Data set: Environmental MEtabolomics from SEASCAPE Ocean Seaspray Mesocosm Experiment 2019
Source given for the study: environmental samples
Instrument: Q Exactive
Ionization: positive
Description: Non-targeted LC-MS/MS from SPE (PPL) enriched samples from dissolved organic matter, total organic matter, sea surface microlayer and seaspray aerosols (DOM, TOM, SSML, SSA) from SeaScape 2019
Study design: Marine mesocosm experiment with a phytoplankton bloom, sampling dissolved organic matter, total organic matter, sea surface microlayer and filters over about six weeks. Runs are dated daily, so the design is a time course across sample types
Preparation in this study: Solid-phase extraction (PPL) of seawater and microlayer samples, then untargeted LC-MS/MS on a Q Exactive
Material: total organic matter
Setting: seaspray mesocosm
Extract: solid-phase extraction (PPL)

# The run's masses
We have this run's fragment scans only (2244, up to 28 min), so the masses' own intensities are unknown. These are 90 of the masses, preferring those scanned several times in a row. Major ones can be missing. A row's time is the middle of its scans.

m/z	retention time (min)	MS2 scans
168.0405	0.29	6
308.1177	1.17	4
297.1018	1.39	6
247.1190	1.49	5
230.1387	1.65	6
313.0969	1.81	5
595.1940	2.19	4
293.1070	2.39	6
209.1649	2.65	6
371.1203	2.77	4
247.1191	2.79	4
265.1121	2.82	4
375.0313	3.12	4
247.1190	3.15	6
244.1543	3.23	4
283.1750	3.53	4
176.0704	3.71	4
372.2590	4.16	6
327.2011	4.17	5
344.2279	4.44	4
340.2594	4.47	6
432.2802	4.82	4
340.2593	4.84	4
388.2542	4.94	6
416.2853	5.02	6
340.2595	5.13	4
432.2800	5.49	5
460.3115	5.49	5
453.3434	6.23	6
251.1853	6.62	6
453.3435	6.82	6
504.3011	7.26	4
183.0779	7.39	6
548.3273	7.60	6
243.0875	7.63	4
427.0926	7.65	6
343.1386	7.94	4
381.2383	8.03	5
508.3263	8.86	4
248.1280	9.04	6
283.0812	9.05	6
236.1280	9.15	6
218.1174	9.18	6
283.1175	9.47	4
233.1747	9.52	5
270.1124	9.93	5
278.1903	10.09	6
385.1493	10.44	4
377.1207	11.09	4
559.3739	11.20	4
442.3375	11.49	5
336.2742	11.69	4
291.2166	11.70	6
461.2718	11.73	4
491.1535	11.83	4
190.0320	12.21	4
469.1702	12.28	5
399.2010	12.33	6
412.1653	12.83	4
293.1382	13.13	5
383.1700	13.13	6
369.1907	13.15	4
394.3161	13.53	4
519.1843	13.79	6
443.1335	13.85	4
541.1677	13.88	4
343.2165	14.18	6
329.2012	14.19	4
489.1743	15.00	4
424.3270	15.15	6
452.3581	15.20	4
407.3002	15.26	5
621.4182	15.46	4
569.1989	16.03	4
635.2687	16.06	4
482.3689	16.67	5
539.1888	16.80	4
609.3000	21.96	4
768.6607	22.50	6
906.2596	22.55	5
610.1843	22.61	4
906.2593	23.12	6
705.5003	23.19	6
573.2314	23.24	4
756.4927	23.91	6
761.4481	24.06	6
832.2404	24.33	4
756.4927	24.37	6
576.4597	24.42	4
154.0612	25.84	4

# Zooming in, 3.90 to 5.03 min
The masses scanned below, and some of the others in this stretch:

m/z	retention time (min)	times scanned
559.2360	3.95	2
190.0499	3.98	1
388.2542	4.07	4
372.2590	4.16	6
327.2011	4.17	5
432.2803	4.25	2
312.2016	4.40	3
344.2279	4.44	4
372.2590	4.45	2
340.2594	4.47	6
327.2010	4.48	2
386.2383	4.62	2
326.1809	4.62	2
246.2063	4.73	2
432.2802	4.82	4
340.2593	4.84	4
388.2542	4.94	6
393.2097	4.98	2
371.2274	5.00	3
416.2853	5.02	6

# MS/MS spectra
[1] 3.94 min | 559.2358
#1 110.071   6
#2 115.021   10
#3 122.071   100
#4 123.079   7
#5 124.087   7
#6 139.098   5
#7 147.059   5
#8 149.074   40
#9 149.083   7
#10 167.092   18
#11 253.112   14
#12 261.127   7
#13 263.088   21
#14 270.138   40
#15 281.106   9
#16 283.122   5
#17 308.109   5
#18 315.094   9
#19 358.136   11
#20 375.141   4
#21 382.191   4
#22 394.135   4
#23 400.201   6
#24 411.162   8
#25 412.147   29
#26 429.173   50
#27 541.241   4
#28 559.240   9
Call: Likely formula C23H38N6O6S2 ([M+H]+, ion C23H39N6O6S2+). Estimated probability 0.83.
Peak formulas, by exact mass: 110.071: C5H8N3+ | 115.021: C5H7OS+ | 122.071: C6H8N3+ | 124.087: C6H10N3+ | 139.098: C6H11N4+ | 147.059: C5H11N2OS+ | 149.074: C5H13N2OS+ | 149.083: C7H9N4+ | 167.092: C7H11N4O+ | 253.112: C11H17N4OS+ | 270.138: C11H20N5OS+ | 308.109: C11H22N3O3S2+ | 358.136: C14H24N5O2S2+ | 400.201: C17H30N5O4S+ loss of C6H9NO2S | 412.147: C17H26N5O3S2+ loss of C6H13NO3 | 429.173: C17H29N6O3S2+ loss of C6H10O3 | 559.240: precursor
Candidates for C23H38N6O6S2 [M+H]+, with the chance of each: CC(=C(CCO)SSCCNC(=O)CCNC(=O)C(O)C(C)(C)CO)N(C=O)Cc1cnc(C)nc1N (in silico): 10% | something else: 90%

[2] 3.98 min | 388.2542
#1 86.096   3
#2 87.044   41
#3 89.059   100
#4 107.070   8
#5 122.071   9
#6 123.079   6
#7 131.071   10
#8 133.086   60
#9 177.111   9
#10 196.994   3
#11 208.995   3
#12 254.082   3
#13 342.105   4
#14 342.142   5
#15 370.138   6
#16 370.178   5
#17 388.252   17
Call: Likely Octaethylene glycol, OCCOCCOCCOCCOCCOCCOCCOCCO (C16H34O9, [M+NH4]+). Estimated probability 0.89. Class: Organooxygen compounds.
Peak formulas, by exact mass: 87.044: C4H7O2+ | 89.059: C4H9O2+ (*CCOCCO) | 107.070: C4H11O3+ (*OCCOCCO) | 131.071: C6H11O3+ | 133.086: C6H13O3+ (*CCOCCOCCO) | 177.111: C8H17O4+ (*CCOCCOCCOCCO) | 388.252: precursor
Candidates for C16H34O9 [M+NH4]+, with the chance of each: Octaethylene glycol, OCCOCCOCCOCCOCCOCCOCCOCCO: 89% | something else: 11%

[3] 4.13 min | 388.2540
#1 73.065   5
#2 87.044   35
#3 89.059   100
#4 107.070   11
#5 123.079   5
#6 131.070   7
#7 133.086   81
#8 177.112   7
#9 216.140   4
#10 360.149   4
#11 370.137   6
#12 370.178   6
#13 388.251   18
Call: Likely Octaethylene glycol, OCCOCCOCCOCCOCCOCCOCCOCCO (C16H34O9, [M+NH4]+). Estimated probability 0.90. Class: Organooxygen compounds.
Peak formulas, by exact mass: 73.065: C4H9O+ | 87.044: C4H7O2+ | 89.059: C4H9O2+ (*CCOCCO) | 107.070: C4H11O3+ (*OCCOCCO) | 131.070: C6H11O3+ | 133.086: C6H13O3+ (*CCOCCOCCO) | 177.112: C8H17O4+ (*CCOCCOCCOCCO) | 388.251: precursor
Candidates for C16H34O9 [M+NH4]+, with the chance of each: Octaethylene glycol, OCCOCCOCCOCCOCCOCCOCCOCCO: 90% | something else: 10%

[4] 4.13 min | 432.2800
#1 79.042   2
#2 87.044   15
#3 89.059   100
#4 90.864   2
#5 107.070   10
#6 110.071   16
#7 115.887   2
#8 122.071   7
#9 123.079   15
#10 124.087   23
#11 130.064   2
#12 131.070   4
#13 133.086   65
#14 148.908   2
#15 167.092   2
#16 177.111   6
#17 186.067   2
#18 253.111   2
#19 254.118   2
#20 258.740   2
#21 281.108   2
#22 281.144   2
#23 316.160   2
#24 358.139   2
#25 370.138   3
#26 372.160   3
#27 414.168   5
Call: Likely Nonaethylene glycol, OCCOCCOCCOCCOCCOCCOCCOCCOCCO (C18H38O10, [M+NH4]+). Estimated probability 0.82.
Peak formulas, by exact mass: 87.044: C4H7O2+ | 89.059: C4H9O2+ (*CCOCCO) | 107.070: C4H11O3+ (*OCCOCCO) | 131.070: C6H11O3+ | 133.086: C6H13O3+ (*CCOCCOCCO) | 177.111: C8H17O4+ (*CCOCCOCCOCCO)
Candidates for C18H38O10 [M+NH4]+, with the chance of each: Nonaethylene glycol, OCCOCCOCCOCCOCCOCCOCCOCCOCCO: 82% | something else: 18%

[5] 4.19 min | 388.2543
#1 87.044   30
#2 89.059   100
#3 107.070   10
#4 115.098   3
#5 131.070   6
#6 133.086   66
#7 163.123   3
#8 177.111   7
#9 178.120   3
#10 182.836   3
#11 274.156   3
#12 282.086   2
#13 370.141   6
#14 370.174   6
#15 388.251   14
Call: Likely Octaethylene glycol, OCCOCCOCCOCCOCCOCCOCCOCCO (C16H34O9, [M+NH4]+). Estimated probability 0.90.
Peak formulas, by exact mass: 87.044: C4H7O2+ | 89.059: C4H9O2+ (*CCOCCO) | 107.070: C4H11O3+ (*OCCOCCO) | 131.070: C6H11O3+ | 133.086: C6H13O3+ (*CCOCCOCCO) | 177.111: C8H17O4+ (*CCOCCOCCOCCO) | 388.251: precursor
Candidates for C16H34O9 [M+NH4]+, with the chance of each: Octaethylene glycol, OCCOCCOCCOCCOCCOCCOCCOCCO: 90% | something else: 10%

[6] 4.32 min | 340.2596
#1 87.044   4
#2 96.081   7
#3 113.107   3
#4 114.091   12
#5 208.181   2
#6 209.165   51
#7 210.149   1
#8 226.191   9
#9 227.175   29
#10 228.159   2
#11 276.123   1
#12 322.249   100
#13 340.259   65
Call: Likely O=C1CCCCCNC(=O)CCCCCNC(=O)CCCCCN1 (C18H33N3O3, [M+H]+). Estimated probability 0.74.
Peak formulas, by exact mass: 87.044: C4H7O2+ | 96.081: C6H10N+ | 114.091: C6H12NO+ | 209.165: C12H21N2O+ loss of C6H13NO2 | 226.191: C12H24N3O+ loss of C6H10O2 | 227.175: C12H23N2O2+ loss of C6H11NO | 322.249: C18H32N3O2+ loss of H2O | 340.259: precursor
Candidates for C18H33N3O3 [M+H]+, with the chance of each: O=C1CCCCCNC(=O)CCCCCNC(=O)CCCCCN1: 74% | something else: 26%

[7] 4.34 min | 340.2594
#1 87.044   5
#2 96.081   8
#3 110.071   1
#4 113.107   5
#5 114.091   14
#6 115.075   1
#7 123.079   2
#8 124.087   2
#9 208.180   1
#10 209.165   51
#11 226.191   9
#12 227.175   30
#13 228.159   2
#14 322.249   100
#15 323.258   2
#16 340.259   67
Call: Likely O=C1CCCCCNC(=O)CCCCCNC(=O)CCCCCN1 (C18H33N3O3, [M+H]+). Estimated probability 0.74. Class: Lactams.
Peak formulas, by exact mass: 87.044: C4H7O2+ | 96.081: C6H10N+ | 113.107: C6H13N2+ | 114.091: C6H12NO+ | 209.165: C12H21N2O+ loss of C6H13NO2 | 226.191: C12H24N3O+ loss of C6H10O2 | 227.175: C12H23N2O2+ loss of C6H11NO | 322.249: C18H32N3O2+ loss of H2O | 340.259: precursor
Candidates for C18H33N3O3 [M+H]+, with the chance of each: O=C1CCCCCNC(=O)CCCCCNC(=O)CCCCCN1: 74% | something else: 26%

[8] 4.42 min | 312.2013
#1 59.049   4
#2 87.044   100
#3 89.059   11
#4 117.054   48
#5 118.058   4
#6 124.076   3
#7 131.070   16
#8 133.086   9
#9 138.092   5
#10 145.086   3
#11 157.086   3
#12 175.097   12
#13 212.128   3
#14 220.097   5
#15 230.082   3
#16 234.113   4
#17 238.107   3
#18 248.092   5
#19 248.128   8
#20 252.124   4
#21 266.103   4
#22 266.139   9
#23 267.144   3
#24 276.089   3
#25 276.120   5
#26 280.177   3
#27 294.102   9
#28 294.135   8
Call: Likely formula C13H26O7 ([M+NH4]+, ion C13H30NO7+). A better scan would help confirm this. Estimated probability 0.89.
Peak formulas, by exact mass: 59.049: C3H7O+ | 87.044: C4H7O2+ | 89.059: C4H9O2+ | 117.054: C5H9O3+ | 131.070: C6H11O3+ | 133.086: C6H13O3+ loss of C7H17NO4
Candidates for C13H26O7 [M+NH4]+, with the chance of each: COCCOCCOCCOCCOCCC(=O)OC: 25% | something else: 75%

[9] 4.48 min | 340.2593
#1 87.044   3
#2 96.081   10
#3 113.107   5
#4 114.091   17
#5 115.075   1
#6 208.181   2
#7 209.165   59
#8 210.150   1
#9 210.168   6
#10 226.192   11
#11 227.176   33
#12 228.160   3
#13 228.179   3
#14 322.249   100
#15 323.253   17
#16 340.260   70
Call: Likely O=C1CCCCCNC(=O)CCCCCNC(=O)CCCCCN1 (C18H33N3O3, [M+H]+). Estimated probability 0.75. Class: Lactams.
Peak formulas, by exact mass: 96.081: C6H10N+ | 113.107: C6H13N2+ | 114.091: C6H12NO+ | 209.165: C12H21N2O+ loss of C6H13NO2 | 226.192: C12H24N3O+ loss of C6H10O2 | 227.176: C12H23N2O2+ loss of C6H11NO | 322.249: C18H32N3O2+ loss of H2O | 340.260: precursor
Candidates for C18H33N3O3 [M+H]+, with the chance of each: O=C1CCCCCNC(=O)CCCCCNC(=O)CCCCCN1: 75% | something else: 25%

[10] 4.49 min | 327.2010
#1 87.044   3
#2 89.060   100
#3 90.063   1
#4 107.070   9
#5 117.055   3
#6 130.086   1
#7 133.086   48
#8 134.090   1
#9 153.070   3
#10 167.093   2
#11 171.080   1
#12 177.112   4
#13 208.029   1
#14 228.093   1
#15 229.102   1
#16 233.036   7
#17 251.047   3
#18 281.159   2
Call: [M+H]+ of C14H30O8; best candidate, uncertain: heptaethylene glycol, OCCOCCOCCOCCOCCOCCOCCO. Estimated probability 0.57.
Peak formulas, by exact mass: 89.060: C4H9O2+ | 107.070: C4H11O3+ | 133.086: C6H13O3+ loss of C8H18O5 | 177.112: C8H17O4+ loss of C6H14O4
Candidates for C14H30O8 [M+H]+, with the chance of each: heptaethylene glycol, OCCOCCOCCOCCOCCOCCOCCO: 57% | something else: 43%

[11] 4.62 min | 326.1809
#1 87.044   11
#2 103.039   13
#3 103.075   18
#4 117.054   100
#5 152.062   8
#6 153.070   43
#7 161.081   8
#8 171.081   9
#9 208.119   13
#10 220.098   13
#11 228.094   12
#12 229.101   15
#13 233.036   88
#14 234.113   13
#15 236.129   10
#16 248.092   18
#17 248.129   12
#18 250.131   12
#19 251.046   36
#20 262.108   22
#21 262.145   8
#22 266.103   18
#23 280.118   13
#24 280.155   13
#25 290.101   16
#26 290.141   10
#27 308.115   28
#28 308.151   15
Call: Tentative composition C13H28NO8+. This ion alone may not settle the call. Some main peaks are unassigned, so the spectrum may be mixed.

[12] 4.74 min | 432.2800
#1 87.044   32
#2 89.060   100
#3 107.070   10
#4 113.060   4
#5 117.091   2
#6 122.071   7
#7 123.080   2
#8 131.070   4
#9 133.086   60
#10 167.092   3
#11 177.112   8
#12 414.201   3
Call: Likely Nonaethylene glycol, OCCOCCOCCOCCOCCOCCOCCOCCOCCO (C18H38O10, [M+NH4]+). Estimated probability 0.85. Class: Organooxygen compounds.
Peak formulas, by exact mass: 87.044: C4H7O2+ | 89.060: C4H9O2+ (*CCOCCO) | 107.070: C4H11O3+ (*OCCOCCO) | 131.070: C6H11O3+ | 133.086: C6H13O3+ (*CCOCCOCCO) | 177.112: C8H17O4+ (*CCOCCOCCOCCO)
Candidates for C18H38O10 [M+NH4]+, with the chance of each: Nonaethylene glycol, OCCOCCOCCOCCOCCOCCOCCOCCOCCO: 85% | something else: 15%

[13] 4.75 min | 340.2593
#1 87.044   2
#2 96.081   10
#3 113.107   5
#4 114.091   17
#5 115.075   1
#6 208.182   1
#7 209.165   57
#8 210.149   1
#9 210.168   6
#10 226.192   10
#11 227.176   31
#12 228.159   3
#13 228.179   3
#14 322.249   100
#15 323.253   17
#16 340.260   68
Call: Likely O=C1CCCCCNC(=O)CCCCCNC(=O)CCCCCN1 (C18H33N3O3, [M+H]+). Estimated probability 0.75.
Peak formulas, by exact mass: 96.081: C6H10N+ | 113.107: C6H13N2+ | 114.091: C6H12NO+ | 209.165: C12H21N2O+ loss of C6H13NO2 | 226.192: C12H24N3O+ loss of C6H10O2 | 227.176: C12H23N2O2+ loss of C6H11NO | 322.249: C18H32N3O2+ loss of H2O | 340.260: precursor
Candidates for C18H33N3O3 [M+H]+, with the chance of each: O=C1CCCCCNC(=O)CCCCCNC(=O)CCCCCN1: 75% | something else: 25%

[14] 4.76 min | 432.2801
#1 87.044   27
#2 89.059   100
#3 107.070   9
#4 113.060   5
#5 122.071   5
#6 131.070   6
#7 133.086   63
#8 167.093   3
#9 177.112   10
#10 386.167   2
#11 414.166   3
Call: Likely Nonaethylene glycol, OCCOCCOCCOCCOCCOCCOCCOCCOCCO (C18H38O10, [M+NH4]+). Estimated probability 0.85.
Peak formulas, by exact mass: 87.044: C4H7O2+ | 89.059: C4H9O2+ (*CCOCCO) | 107.070: C4H11O3+ (*OCCOCCO) | 113.060: C6H9O2+ | 131.070: C6H11O3+ | 133.086: C6H13O3+ (*CCOCCOCCO) | 177.112: C8H17O4+ (*CCOCCOCCOCCO)
Candidates for C18H38O10 [M+NH4]+, with the chance of each: Nonaethylene glycol, OCCOCCOCCOCCOCCOCCOCCOCCOCCO: 85% | something else: 15%

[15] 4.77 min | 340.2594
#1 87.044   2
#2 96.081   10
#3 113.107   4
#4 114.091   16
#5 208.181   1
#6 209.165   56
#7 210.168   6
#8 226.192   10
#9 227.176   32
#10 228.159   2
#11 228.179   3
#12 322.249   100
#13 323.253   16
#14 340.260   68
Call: Likely O=C1CCCCCNC(=O)CCCCCNC(=O)CCCCCN1 (C18H33N3O3, [M+H]+). Estimated probability 0.75.
Peak formulas, by exact mass: 96.081: C6H10N+ | 113.107: C6H13N2+ | 114.091: C6H12NO+ | 209.165: C12H21N2O+ loss of C6H13NO2 | 226.192: C12H24N3O+ loss of C6H10O2 | 227.176: C12H23N2O2+ loss of C6H11NO | 322.249: C18H32N3O2+ loss of H2O | 340.260: precursor
Candidates for C18H33N3O3 [M+H]+, with the chance of each: O=C1CCCCCNC(=O)CCCCCNC(=O)CCCCCN1: 75% | something else: 25%

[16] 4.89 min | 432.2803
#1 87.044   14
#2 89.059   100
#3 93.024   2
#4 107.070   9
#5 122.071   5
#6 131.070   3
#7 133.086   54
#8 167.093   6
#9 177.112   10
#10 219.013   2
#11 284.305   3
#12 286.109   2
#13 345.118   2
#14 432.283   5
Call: Likely Nonaethylene glycol, OCCOCCOCCOCCOCCOCCOCCOCCOCCO (C18H38O10, [M+NH4]+). Estimated probability 0.85.
Peak formulas, by exact mass: 87.044: C4H7O2+ | 89.059: C4H9O2+ (*CCOCCO) | 107.070: C4H11O3+ (*OCCOCCO) | 133.086: C6H13O3+ (*CCOCCOCCO) | 177.112: C8H17O4+ (*CCOCCOCCOCCO) | 432.283: precursor
Candidates for C18H38O10 [M+NH4]+, with the chance of each: Nonaethylene glycol, OCCOCCOCCOCCOCCOCCOCCOCCOCCO: 85% | something else: 15%

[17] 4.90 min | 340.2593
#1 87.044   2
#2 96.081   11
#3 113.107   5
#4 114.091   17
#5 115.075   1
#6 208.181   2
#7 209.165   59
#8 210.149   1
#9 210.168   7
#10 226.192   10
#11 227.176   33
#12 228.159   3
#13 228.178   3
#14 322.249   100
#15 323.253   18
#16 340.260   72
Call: Likely O=C1CCCCCNC(=O)CCCCCNC(=O)CCCCCN1 (C18H33N3O3, [M+H]+). Estimated probability 0.75.
Peak formulas, by exact mass: 96.081: C6H10N+ | 113.107: C6H13N2+ | 114.091: C6H12NO+ | 209.165: C12H21N2O+ loss of C6H13NO2 | 226.192: C12H24N3O+ loss of C6H10O2 | 227.176: C12H23N2O2+ loss of C6H11NO | 322.249: C18H32N3O2+ loss of H2O | 340.260: precursor
Candidates for C18H33N3O3 [M+H]+, with the chance of each: O=C1CCCCCNC(=O)CCCCCNC(=O)CCCCCN1: 75% | something else: 25%

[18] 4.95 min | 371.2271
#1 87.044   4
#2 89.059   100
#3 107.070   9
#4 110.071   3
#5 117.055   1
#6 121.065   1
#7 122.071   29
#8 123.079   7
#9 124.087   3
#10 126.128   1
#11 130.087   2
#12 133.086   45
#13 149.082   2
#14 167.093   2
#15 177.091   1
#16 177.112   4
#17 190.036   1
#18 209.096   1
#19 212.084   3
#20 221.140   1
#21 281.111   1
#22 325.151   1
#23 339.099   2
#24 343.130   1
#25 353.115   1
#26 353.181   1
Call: Likely Octaethylene glycol, OCCOCCOCCOCCOCCOCCOCCOCCO (C16H34O9, [M+H]+). Estimated probability 0.75.
Peak formulas, by exact mass: 87.044: C4H7O2+ | 89.059: C4H9O2+ (*CCOCCO) | 107.070: C4H11O3+ (*OCCOCCO) | 133.086: C6H13O3+ (*CCOCCOCCO) | 177.112: C8H17O4+ (*CCOCCOCCOCCO)
Candidates for C16H34O9 [M+H]+, with the chance of each: Octaethylene glycol, OCCOCCOCCOCCOCCOCCOCCOCCO: 75% | something else: 25%

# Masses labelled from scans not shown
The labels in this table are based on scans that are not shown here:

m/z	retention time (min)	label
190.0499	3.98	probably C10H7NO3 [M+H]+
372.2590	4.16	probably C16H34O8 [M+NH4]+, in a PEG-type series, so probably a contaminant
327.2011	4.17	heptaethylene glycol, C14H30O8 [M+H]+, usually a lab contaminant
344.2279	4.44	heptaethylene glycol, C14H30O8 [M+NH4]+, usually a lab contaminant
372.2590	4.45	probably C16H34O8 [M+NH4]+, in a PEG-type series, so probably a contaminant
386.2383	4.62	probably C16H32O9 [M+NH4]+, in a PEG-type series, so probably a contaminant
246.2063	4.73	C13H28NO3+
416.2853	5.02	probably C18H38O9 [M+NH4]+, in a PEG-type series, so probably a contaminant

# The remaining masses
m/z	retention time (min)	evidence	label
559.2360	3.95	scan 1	probably C23H38N6O6S2 [M+H]+
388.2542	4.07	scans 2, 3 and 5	likely Octaethylene glycol, C16H34O9 [M+NH4]+, usually a lab contaminant
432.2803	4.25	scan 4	likely Nonaethylene glycol, C18H38O10 [M+NH4]+, usually a lab contaminant
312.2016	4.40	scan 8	probably C13H26O7 [M+NH4]+, in a PEG-type series, so probably a contaminant
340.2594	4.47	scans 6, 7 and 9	likely O=C1CCCCCNC(=O)CCCCCNC(=O)CCCCCN1, C18H33N3O3 [M+H]+, usually a lab contaminant
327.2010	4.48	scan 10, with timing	probably [M+H]+ of the molecule that gives 344.2279 (heptaethylene glycol), usually a lab contaminant
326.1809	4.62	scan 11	tentatively C13H28NO8+ (the spectrum may be mixed)
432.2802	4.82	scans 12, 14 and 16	likely Nonaethylene glycol, C18H38O10 [M+NH4]+, usually a lab contaminant
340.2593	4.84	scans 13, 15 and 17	likely O=C1CCCCCNC(=O)CCCCCNC(=O)CCCCCN1, C18H33N3O3 [M+H]+, usually a lab contaminant
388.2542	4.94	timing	probably [M+NH4]+ of the molecule that gives 371.2274 (likely Octaethylene glycol), usually a lab contaminant
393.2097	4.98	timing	probably [M+Na]+ of the molecule that gives 371.2274 (likely Octaethylene glycol), usually a lab contaminant
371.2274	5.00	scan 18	likely Octaethylene glycol, C16H34O9 [M+H]+, usually a lab contaminant

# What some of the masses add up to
- At 4.44 min, 2 masses probably come from one molecule, heptaethylene glycol (C14H30O8), usually a lab contaminant: 344.2279 [M+NH4]+ and 327.2010 [M+H]+.
- At 5.00 min, 3 masses probably come from one molecule, likely Octaethylene glycol (C16H34O9), usually a lab contaminant: 371.2274 [M+H]+, 393.2097 [M+Na]+ and 388.2542 [M+NH4]+.